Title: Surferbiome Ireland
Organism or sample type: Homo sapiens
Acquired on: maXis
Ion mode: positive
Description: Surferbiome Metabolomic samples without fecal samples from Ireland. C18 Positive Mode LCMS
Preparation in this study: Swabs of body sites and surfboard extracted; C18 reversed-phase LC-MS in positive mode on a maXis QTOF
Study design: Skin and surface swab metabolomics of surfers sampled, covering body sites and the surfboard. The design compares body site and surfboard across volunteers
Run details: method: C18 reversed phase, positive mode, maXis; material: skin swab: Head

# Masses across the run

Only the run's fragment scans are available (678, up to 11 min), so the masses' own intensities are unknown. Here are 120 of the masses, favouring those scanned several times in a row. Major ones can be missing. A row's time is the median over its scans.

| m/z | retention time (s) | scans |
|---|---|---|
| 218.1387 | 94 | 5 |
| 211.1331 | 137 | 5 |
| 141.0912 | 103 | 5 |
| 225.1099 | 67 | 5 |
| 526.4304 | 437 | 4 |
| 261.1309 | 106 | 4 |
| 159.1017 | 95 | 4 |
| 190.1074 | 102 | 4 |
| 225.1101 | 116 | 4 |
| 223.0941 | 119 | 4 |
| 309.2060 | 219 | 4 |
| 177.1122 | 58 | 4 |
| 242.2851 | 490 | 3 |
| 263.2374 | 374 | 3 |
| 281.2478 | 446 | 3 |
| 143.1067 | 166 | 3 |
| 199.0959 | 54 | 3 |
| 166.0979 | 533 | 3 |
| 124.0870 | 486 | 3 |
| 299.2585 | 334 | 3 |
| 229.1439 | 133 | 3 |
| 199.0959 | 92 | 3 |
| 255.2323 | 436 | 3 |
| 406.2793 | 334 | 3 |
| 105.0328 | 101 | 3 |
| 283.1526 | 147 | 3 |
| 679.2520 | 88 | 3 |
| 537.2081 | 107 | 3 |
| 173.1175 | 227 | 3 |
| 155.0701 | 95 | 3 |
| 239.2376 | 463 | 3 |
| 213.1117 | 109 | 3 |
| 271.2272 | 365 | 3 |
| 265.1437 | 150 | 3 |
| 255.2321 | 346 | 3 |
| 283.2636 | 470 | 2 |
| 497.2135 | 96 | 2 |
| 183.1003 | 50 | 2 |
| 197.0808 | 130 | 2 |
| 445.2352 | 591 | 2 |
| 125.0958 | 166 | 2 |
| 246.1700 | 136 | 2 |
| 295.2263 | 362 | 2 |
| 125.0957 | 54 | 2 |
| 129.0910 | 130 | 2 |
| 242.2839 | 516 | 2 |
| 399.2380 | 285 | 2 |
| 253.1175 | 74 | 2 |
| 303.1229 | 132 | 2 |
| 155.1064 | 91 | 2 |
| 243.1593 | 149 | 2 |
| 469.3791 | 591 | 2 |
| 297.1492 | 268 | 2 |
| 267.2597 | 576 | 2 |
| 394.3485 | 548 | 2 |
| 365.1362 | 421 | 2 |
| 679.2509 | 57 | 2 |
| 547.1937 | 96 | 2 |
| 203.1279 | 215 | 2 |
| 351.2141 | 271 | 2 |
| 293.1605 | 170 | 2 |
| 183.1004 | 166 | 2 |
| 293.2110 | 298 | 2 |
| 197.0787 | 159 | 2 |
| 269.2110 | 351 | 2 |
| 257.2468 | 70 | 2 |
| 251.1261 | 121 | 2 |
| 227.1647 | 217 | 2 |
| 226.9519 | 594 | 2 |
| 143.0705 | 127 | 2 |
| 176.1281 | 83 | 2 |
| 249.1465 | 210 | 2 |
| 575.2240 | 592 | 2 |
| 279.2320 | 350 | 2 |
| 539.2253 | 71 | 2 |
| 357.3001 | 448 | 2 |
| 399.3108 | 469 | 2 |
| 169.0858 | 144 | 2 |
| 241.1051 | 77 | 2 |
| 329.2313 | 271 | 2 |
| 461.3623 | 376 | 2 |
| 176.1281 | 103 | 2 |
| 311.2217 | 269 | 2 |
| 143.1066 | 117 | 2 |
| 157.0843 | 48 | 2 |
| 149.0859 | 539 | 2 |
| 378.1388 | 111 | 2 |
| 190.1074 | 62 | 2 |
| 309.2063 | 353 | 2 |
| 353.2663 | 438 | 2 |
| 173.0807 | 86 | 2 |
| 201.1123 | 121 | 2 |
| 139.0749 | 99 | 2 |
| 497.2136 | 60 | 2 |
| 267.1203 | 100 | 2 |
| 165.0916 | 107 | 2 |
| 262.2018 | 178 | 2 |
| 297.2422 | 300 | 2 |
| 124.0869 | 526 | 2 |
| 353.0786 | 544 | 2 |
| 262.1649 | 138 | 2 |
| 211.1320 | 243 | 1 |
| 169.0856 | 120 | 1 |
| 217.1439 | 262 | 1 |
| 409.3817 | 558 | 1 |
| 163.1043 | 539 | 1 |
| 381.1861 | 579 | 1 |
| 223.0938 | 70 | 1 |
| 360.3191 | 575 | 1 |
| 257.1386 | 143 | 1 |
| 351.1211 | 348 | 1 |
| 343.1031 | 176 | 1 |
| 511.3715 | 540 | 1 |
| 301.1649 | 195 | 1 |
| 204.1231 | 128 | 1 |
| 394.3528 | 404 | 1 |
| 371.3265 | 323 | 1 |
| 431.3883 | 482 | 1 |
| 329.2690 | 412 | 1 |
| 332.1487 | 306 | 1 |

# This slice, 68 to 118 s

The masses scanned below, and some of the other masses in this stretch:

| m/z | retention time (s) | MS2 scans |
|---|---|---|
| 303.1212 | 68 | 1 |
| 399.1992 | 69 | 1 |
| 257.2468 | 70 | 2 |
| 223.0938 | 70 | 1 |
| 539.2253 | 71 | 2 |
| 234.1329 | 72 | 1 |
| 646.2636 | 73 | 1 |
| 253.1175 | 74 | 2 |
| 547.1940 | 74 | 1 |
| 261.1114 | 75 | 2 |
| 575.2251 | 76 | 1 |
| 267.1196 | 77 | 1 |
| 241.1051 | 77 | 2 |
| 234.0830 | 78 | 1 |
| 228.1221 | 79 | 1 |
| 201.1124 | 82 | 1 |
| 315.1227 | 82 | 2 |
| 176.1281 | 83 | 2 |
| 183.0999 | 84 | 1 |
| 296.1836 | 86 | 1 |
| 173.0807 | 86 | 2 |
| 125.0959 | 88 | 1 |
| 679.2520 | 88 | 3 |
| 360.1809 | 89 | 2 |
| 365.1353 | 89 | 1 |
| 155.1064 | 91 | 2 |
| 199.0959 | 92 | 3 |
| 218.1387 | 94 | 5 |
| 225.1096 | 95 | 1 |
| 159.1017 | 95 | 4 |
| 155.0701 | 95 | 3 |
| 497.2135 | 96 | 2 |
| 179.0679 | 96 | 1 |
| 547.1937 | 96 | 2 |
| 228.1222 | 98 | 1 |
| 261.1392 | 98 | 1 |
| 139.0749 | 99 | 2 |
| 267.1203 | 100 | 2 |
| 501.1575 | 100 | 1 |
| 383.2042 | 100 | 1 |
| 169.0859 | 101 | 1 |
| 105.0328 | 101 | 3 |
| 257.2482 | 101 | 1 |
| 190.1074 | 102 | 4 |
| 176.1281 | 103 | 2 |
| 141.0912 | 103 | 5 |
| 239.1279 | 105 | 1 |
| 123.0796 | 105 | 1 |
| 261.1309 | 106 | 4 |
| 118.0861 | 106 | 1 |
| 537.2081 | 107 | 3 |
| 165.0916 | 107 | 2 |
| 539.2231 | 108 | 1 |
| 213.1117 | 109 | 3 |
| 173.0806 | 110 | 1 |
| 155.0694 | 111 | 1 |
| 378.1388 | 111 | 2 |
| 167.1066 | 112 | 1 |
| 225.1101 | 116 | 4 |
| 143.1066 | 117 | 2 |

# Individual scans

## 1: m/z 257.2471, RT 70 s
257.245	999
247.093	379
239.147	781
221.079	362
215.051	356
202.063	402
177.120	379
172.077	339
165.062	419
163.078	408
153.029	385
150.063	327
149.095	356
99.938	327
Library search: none. No confident formula.

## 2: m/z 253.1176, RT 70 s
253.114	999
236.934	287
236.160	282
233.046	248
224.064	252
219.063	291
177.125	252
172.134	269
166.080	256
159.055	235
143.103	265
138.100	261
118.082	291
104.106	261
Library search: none. No confident formula. Fragments with one fitting formula: 172.134 C9H18NO2+, 104.106 C5H14NO+.

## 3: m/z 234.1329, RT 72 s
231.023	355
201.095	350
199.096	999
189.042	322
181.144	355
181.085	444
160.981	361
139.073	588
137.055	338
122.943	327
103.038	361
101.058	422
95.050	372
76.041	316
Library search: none. No confident formula. Mass differences fit H2O + NH3 to 199.096. Fragments with one fitting formula: 103.038 C4H7O3+.

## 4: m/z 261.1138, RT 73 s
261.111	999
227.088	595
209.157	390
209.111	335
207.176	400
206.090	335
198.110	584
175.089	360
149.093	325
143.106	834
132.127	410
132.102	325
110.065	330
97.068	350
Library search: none. No confident formula.

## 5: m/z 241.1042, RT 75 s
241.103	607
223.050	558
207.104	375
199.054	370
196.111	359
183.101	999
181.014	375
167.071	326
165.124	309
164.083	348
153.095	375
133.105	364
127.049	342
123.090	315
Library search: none. No confident formula.

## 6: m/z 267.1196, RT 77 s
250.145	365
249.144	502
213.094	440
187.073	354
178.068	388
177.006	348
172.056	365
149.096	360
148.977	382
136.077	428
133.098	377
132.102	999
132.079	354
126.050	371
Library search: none. No confident formula.

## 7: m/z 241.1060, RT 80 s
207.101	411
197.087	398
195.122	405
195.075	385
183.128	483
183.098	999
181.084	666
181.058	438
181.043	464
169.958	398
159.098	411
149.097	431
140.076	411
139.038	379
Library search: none. No confident formula. Mass differences fit C2H4O2 to 181.084. Fragments with one fitting formula: 149.097 C10H13O+.

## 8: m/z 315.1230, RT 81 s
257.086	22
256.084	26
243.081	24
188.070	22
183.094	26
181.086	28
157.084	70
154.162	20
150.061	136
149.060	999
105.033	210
[M+H]+ of C18H18O5; a weak lead is Diethylene glycol dibenzoate, O=C(OCCOCCOC(=O)c1ccccc1)c1ccccc1 or something close to it. A better scan would help confirm this. Confidence 0.53.
Peaks: 105.033 = C7H5O+ | 149.060 = C9H9O2+
Candidates for C18H18O5 [M+H]+, with the chance of each: Diethylene glycol dibenzoate, O=C(OCCOCCOC(=O)c1ccccc1)c1ccccc1, p=0.31 | something else, p=0.69

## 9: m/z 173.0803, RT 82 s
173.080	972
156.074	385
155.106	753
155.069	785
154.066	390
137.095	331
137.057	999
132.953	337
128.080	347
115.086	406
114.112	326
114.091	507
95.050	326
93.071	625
Tentative composition C8H13O4+. A better scan would help confirm this. Much of the strong signal is not assigned to this ion.

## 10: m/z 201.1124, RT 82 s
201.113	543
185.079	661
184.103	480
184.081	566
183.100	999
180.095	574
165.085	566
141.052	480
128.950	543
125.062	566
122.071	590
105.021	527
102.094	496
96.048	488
Tentative composition C10H17O4+. Much of the strong signal is not assigned to this ion.

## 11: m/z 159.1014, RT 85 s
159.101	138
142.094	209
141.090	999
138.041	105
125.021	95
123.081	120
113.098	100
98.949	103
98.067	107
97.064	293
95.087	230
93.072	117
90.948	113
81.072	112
Ion C8H15O3+, likely [M+H]+ of C8H14O3; structure open. Confidence 0.78.
Peaks: 97.064 = C6H9O+ (loss of C2H6O2) | 123.081 = C8H11O+ (loss of 2 H2O) | 141.090 = C8H13O2+ (loss of H2O) | 159.101 = C8H15O3+ (precursor)

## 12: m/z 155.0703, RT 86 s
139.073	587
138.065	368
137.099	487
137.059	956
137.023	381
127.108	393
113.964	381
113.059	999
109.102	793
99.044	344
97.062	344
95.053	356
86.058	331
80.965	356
The ion is C8H11O3+.

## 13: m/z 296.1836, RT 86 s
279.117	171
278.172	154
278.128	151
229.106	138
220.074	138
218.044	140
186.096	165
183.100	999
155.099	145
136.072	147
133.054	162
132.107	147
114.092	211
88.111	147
Tentative composition C14H27NNaO4+. Much of the strong signal is not assigned to this ion.

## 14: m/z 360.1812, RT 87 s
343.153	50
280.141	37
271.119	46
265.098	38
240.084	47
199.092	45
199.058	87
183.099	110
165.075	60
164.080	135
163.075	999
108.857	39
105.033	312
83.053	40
Tentative composition C20H26NO5+. Confidence 0.83.
Peaks: 105.033 = C7H5O+ | 163.075 = C10H11O2+ | 165.075 = C6H13O5+ | 343.153 = C20H23O5+ (loss of NH3)

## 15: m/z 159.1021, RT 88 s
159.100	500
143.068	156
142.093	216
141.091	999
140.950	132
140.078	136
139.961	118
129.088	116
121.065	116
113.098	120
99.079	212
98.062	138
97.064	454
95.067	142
Ion C8H15O3+, likely [M+H]+ of C8H14O3; structure open.

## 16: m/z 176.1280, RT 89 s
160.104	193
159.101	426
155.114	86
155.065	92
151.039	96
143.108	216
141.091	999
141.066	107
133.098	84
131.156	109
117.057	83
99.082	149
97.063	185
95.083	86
The ion is C8H18NO3+. Confidence 0.97.
Peaks: 141.091 = C8H13O2+ (loss of H2O + NH3) | 159.101 = C8H15O3+ (loss of NH3)

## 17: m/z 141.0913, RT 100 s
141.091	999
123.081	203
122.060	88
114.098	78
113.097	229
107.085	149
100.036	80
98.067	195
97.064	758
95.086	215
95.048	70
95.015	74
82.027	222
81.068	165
The ion is C8H13O2+. Confidence 0.99.
Peaks: 95.086 = C7H11+ (loss of CH2O2) | 97.064 = C6H9O+ (loss of C2H4O) | 113.097 = C7H13O+ (loss of CO) | 123.081 = C8H11O+ (loss of H2O) | 141.091 = C8H13O2+ (precursor)

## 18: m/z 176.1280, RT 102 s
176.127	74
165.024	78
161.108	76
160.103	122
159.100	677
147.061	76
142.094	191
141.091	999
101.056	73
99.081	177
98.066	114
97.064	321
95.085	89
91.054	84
The ion is C8H18NO3+. Confidence 0.98.
Peaks: 91.054 = C7H7+ | 95.085 = C7H11+ | 97.064 = C6H9O+ | 99.081 = C6H11O+ (loss of C2H7NO2) | 141.091 = C8H13O2+ (loss of H2O + NH3) | 176.127 = C8H18NO3+ (precursor)

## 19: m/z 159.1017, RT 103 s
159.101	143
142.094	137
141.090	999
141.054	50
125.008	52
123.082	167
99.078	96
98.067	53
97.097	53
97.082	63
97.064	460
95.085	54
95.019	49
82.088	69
Ion C8H15O3+, likely [M+H]+ of C8H14O3; structure open. A better scan would help confirm this. Confidence 0.81.
Peaks: 95.085 = C7H11+ (loss of CH2O2 + H2O) | 97.064 = C6H9O+ (loss of C2H6O2) | 141.090 = C8H13O2+ (loss of H2O) | 159.101 = C8H15O3+ (precursor)

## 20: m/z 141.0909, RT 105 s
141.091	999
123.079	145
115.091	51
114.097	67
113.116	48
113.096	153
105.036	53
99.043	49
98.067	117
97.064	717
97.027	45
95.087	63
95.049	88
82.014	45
The ion is C8H13O2+. Confidence 0.99.
Peaks: 95.049 = C6H7O+ (loss of C2H6O) | 97.064 = C6H9O+ (loss of C2H4O) | 113.096 = C7H13O+ (loss of CO) | 123.079 = C8H11O+ (loss of H2O) | 141.091 = C8H13O2+ (precursor)

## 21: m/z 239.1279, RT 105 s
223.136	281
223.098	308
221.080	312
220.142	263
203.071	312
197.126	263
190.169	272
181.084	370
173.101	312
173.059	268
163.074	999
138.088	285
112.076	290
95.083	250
Tentative composition C13H19O4+. Much of the strong signal is not assigned to this ion.

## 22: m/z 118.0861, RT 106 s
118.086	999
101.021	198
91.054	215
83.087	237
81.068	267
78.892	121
The ion is C5H12NO2+. A better scan would help confirm this.

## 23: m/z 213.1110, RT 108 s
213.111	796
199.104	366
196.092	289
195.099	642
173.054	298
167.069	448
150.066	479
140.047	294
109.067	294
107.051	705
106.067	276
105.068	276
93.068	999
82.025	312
Tentative composition C11H17O4+. A better scan would help confirm this. Much of the strong signal is not assigned to this ion.

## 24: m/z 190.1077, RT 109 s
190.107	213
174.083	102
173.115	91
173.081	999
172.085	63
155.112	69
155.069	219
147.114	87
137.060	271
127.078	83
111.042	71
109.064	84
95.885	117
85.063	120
The ion is C8H16NO4+. Confidence 0.99.
Peaks: 109.064 = C7H9O+ | 137.060 = C8H9O2+ (loss of 2 H2O + NH3) | 155.069 = C8H11O3+ (loss of H2O + NH3) | 173.081 = C8H13O4+ (loss of NH3) | 190.107 = C8H16NO4+ (precursor)

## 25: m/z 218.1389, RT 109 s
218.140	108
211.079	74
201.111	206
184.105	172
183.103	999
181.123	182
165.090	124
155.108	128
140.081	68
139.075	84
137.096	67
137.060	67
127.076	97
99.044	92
The ion is C10H20NO4+. Confidence 0.99.
Peaks: 99.044 = C5H7O2+ | 127.076 = C7H11O2+ (loss of C3H9NO2) | 137.060 = C8H9O2+ | 137.096 = C9H13O+ | 139.075 = C8H11O2+ | 165.090 = C10H13O2+ (loss of 2 H2O + NH3) | 183.103 = C10H15O3+ (loss of H2O + NH3) | 201.111 = C10H17O4+ (loss of NH3) | 218.140 = C10H20NO4+ (precursor)

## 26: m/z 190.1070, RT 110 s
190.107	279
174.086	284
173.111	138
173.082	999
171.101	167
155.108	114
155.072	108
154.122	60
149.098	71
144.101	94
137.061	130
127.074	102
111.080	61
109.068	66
Tentative composition C8H16NO4+.

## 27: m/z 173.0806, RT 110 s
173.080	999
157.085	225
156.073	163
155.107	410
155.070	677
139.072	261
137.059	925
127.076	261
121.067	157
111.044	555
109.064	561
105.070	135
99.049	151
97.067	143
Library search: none. No confident formula. Mass differences fit H2O to 155.070, 2 H2O to 137.059, CH2O2 to 127.076, CH2O2 + H2O to 109.064. Fragments with one fitting formula: 111.044 C6H7O2+, 105.070 C8H9+.

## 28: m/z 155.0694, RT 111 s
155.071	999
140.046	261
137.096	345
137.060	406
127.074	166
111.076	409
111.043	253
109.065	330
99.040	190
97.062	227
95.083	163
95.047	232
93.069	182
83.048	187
Tentative composition C8H11O3+. A better scan would help confirm this.

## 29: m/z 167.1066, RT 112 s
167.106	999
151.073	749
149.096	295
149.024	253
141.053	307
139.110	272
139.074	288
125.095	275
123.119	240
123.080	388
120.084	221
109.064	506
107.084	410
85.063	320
The ion is C10H15O2+. A better scan would help confirm this.

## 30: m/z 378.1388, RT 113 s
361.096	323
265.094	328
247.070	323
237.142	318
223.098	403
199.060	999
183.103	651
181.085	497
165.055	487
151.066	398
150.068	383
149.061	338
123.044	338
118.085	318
Tentative composition C15H24NO10+. A better scan would help confirm this.

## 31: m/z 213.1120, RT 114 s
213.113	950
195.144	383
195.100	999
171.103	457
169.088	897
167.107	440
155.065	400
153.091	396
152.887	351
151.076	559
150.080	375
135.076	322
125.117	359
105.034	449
The ion is C11H17O4+. Much of the strong signal is not assigned to this ion.

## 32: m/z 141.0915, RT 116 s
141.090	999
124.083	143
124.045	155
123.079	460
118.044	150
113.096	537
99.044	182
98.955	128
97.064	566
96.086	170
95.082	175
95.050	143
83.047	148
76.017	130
The ion is C8H13O2+.

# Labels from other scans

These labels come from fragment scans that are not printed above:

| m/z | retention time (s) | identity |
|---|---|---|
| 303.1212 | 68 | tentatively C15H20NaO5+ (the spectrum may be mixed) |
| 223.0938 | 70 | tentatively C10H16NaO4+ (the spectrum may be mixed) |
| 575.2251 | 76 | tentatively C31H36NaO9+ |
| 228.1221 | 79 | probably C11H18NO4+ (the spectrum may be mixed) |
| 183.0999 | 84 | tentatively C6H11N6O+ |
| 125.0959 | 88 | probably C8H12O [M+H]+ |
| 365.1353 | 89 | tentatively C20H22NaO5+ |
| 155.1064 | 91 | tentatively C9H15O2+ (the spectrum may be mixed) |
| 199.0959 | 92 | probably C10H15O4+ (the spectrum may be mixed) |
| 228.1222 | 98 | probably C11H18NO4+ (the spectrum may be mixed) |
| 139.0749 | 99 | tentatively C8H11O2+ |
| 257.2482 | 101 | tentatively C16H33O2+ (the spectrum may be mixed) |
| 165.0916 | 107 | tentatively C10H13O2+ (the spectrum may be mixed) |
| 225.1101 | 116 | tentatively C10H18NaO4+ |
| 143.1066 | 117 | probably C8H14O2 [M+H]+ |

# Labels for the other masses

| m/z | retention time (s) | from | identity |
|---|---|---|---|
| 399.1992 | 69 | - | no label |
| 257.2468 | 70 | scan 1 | no label |
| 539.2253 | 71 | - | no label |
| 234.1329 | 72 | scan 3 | no label |
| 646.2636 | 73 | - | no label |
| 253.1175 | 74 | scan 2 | no label |
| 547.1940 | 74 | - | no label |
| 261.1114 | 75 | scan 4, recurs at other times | no label (perhaps background, or a peak's tail) |
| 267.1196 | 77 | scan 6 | no label |
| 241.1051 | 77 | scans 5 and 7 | no label |
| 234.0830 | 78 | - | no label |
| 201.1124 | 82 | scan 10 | tentatively C10H17O4+ (the spectrum may be mixed) |
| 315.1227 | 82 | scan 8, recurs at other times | tentatively Diethylene glycol dibenzoate or an isomer, C18H18O5 [M+H]+, usually a lab contaminant (perhaps background, or a peak's tail) |
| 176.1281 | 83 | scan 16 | C8H18NO3+ |
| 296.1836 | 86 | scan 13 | tentatively C14H27NNaO4+ (the spectrum may be mixed) |
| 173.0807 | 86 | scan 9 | tentatively C8H13O4+ (the spectrum may be mixed) |
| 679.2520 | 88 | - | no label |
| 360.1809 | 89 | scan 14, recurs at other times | tentatively C20H26NO5+ (perhaps background, or a peak's tail) |
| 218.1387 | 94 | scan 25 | C10H20NO4+ |
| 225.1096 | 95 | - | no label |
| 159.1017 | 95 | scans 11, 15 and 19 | probably C8H14O3 [M+H]+ |
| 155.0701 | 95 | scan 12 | probably C8H11O3+ |
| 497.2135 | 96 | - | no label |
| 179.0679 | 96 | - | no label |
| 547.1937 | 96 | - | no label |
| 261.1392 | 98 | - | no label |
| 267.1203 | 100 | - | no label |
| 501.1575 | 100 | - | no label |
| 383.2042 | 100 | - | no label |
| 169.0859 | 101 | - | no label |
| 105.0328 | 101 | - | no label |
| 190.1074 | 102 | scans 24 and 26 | C8H16NO4+ |
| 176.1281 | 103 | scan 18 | C8H18NO3+ |
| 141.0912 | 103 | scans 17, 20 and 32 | C8H13O2+ |
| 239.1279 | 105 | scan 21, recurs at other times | tentatively C13H19O4+ (the spectrum may be mixed) (perhaps background, or a peak's tail) |
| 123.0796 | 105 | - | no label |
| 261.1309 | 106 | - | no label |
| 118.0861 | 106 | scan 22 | probably C5H12NO2+ |
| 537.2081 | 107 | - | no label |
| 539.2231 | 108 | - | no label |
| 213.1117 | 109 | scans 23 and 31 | tentatively C11H17O4+ (the spectrum may be mixed) |
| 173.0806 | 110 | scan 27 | no label |
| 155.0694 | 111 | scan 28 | tentatively C8H11O3+ |
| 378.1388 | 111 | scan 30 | tentatively C15H24NO10+ |
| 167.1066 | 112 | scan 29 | probably C10H15O2+ |